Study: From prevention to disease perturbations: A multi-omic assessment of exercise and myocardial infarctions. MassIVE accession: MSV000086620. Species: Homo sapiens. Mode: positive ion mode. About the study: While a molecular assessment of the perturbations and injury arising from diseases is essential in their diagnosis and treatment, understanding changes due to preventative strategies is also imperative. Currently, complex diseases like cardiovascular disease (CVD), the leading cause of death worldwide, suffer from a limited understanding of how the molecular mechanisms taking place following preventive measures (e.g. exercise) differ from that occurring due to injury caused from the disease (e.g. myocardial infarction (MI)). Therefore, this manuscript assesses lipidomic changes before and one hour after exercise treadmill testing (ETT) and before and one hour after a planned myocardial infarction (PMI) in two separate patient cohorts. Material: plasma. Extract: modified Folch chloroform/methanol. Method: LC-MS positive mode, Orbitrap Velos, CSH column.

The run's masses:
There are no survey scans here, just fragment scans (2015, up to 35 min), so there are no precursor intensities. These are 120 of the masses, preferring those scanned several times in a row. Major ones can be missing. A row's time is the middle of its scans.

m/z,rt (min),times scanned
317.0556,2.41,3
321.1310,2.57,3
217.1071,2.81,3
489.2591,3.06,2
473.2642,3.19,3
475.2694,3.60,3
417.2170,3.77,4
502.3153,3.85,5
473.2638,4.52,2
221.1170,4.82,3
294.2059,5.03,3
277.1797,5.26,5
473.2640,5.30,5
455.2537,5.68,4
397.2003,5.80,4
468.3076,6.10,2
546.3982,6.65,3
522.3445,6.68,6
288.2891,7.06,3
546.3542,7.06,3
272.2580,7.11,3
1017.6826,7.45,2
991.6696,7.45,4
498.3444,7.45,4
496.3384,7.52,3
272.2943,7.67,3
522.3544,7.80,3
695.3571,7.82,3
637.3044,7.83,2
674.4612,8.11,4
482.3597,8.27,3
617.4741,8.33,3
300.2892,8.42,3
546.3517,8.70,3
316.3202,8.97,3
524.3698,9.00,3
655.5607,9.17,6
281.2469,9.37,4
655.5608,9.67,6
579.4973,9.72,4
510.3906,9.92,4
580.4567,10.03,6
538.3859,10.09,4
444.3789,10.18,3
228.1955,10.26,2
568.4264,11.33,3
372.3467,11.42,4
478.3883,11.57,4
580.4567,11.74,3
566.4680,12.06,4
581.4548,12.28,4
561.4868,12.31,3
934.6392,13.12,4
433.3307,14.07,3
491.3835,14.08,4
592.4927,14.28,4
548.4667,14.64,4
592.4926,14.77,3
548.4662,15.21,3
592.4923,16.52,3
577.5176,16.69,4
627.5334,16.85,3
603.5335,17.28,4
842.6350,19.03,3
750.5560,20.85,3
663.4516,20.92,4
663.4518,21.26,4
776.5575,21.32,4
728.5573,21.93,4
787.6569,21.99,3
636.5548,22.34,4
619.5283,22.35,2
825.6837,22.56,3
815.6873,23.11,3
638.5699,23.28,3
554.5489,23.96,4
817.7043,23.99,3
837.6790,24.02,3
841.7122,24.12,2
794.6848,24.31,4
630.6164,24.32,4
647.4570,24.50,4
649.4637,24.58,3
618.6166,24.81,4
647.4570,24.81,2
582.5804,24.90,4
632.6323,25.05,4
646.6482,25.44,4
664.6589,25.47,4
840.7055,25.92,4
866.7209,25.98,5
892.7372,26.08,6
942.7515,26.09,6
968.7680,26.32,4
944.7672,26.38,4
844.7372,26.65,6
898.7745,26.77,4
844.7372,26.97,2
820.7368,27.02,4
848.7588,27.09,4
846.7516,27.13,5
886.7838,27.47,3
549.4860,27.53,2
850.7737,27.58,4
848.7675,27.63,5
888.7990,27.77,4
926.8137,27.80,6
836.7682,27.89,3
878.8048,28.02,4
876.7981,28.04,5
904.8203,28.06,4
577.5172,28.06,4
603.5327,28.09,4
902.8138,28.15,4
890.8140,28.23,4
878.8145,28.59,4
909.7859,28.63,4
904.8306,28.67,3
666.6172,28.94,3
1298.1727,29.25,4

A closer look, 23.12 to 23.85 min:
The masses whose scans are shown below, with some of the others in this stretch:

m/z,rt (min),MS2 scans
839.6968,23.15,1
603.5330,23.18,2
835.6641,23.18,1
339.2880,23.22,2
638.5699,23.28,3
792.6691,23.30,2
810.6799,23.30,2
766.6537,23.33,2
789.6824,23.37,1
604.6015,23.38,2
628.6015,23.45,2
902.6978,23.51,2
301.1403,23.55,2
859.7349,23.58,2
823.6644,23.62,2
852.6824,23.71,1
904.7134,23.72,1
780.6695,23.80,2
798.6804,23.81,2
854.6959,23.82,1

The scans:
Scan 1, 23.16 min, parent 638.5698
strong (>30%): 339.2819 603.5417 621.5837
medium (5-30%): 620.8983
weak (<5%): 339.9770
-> The ion is C39H76NO5+. This scan alone may not settle the call. Much of the strong signal is not assigned to this ion.

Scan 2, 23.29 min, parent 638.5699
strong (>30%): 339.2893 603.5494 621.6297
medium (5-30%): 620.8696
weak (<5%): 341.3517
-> C39H76NO5+; most likely C39H72O5 as [M+NH4]+. No structure assigned. Much of the strong signal is not assigned to this ion.

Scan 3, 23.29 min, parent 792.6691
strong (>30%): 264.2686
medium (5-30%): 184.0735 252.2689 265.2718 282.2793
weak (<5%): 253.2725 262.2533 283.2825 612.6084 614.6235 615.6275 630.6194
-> Tentatively the lipid HexCer 42:2;O2 (C48H91NO8, [M+H-H2O]+).
Peak formulas, by exact mass:
  282.2793 C18H36NO+
  264.2686 C18H34N+
  252.2689 C17H34N+

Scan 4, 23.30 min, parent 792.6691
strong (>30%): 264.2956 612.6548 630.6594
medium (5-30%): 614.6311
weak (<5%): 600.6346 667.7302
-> The ion is C48H90NO7+. This scan alone may not settle the call.

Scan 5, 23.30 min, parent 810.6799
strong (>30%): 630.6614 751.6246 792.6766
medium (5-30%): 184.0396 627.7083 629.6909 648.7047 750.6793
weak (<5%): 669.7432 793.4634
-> Tentative composition C48H92NO8+.

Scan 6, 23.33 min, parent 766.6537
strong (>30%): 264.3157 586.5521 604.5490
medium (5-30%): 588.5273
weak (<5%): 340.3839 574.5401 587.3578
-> C46H88NO7+; most likely C46H89NO8 as [M+H-H2O]+. No structure assigned. This scan alone may not settle the call.
Peak formulas, by exact mass:
  604.5490 C35H74NO6+
  574.5401 C34H72NO5+

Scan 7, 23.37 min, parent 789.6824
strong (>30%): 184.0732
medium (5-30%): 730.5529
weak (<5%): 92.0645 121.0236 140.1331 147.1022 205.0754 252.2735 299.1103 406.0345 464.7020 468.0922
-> sphingomyelin; SM 40:0;O2; C45H93N2O6P; [M+H]+. Sum composition; the individual chains are not resolved.
Peak formulas, by exact mass:
  184.0732 C5H15NO4P+

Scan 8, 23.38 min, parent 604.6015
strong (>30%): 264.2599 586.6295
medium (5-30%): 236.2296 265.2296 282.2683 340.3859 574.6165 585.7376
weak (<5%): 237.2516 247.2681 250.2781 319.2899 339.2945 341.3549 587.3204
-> The ion is C40H78NO2+. This scan alone may not settle the call. Much of the strong signal is not assigned to this ion.

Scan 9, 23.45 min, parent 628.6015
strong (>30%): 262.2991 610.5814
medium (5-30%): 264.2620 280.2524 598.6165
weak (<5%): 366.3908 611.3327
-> The ion is C42H78NO2+. This scan alone may not settle the call. Much of the strong signal is not assigned to this ion.

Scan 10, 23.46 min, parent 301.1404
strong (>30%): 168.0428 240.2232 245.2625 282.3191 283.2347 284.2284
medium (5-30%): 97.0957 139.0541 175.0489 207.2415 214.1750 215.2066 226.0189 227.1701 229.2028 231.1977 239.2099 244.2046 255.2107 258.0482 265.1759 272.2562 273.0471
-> Tentative composition C16H22NaO4+. This scan alone may not settle the call.

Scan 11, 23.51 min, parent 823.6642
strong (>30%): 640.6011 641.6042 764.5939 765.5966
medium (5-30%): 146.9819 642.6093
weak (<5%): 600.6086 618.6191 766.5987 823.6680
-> C46H93N2NaO6P+; most likely C46H93N2O6P as [M+Na]+. No structure assigned.
Peak formulas, by exact mass:
  823.6680 C46H93N2NaO6P+ precursor
  764.5939 C43H84NNaO6P+
  146.9819 C2H5NaO4P+

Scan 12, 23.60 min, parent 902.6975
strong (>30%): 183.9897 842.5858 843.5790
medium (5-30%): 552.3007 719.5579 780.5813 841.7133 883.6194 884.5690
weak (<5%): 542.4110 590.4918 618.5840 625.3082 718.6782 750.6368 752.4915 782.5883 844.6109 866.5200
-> Tentative composition C52H98NNaO7P+. Another ion of the same compound would help confirm this. Much of the strong signal is not assigned to this ion.

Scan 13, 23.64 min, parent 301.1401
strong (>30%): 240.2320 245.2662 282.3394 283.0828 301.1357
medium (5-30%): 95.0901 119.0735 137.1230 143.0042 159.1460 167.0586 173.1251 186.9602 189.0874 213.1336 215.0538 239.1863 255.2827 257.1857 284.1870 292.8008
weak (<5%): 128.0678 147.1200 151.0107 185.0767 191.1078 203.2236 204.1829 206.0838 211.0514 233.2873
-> Tentative composition C16H22NaO4+. This scan alone may not settle the call.

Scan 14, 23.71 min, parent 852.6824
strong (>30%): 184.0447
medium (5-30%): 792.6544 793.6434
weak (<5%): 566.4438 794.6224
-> The ion is C50H95NO7P+. This scan alone may not settle the call.

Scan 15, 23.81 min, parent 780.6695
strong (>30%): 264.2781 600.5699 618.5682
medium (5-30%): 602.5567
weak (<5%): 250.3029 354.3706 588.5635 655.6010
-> C47H90NO7+; most likely C47H91NO8 as [M+H-H2O]+. No structure assigned. This scan alone may not settle the call.
Peak formulas, by exact mass:
  618.5682 C36H76NO6+
  600.5699 C40H74NO2+

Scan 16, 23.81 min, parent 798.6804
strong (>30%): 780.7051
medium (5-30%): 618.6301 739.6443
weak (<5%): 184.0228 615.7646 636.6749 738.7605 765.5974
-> Tentative composition C47H92NO8+. This scan alone may not settle the call.

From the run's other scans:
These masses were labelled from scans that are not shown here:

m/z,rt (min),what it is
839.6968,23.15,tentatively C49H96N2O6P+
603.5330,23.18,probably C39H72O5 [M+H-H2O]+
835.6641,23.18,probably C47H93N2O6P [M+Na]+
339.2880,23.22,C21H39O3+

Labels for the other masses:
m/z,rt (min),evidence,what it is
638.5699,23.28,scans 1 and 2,probably C39H72O5 [M+NH4]+ (the spectrum may be mixed)
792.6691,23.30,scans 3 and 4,"tentatively HexCer 42:2;O2, C48H91NO8 [M+H-H2O]+"
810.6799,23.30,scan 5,tentatively C48H92NO8+
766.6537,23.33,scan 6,probably C46H89NO8 [M+H-H2O]+
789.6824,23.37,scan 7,"SM 40:0;O2, C45H93N2O6P [M+H]+"
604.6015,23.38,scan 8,probably C40H78NO2+ (the spectrum may be mixed)
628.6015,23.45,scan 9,probably C42H78NO2+ (the spectrum may be mixed)
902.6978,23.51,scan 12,tentatively C52H98NNaO7P+ (the spectrum may be mixed)
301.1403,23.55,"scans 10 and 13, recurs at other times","tentatively C16H22NaO4+ (perhaps background, or a peak's tail)"
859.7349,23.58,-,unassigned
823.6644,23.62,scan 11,probably C46H93N2O6P [M+Na]+
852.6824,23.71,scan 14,probably C50H95NO7P+
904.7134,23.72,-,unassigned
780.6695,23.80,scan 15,probably C47H91NO8 [M+H-H2O]+
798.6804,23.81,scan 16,tentatively C47H92NO8+
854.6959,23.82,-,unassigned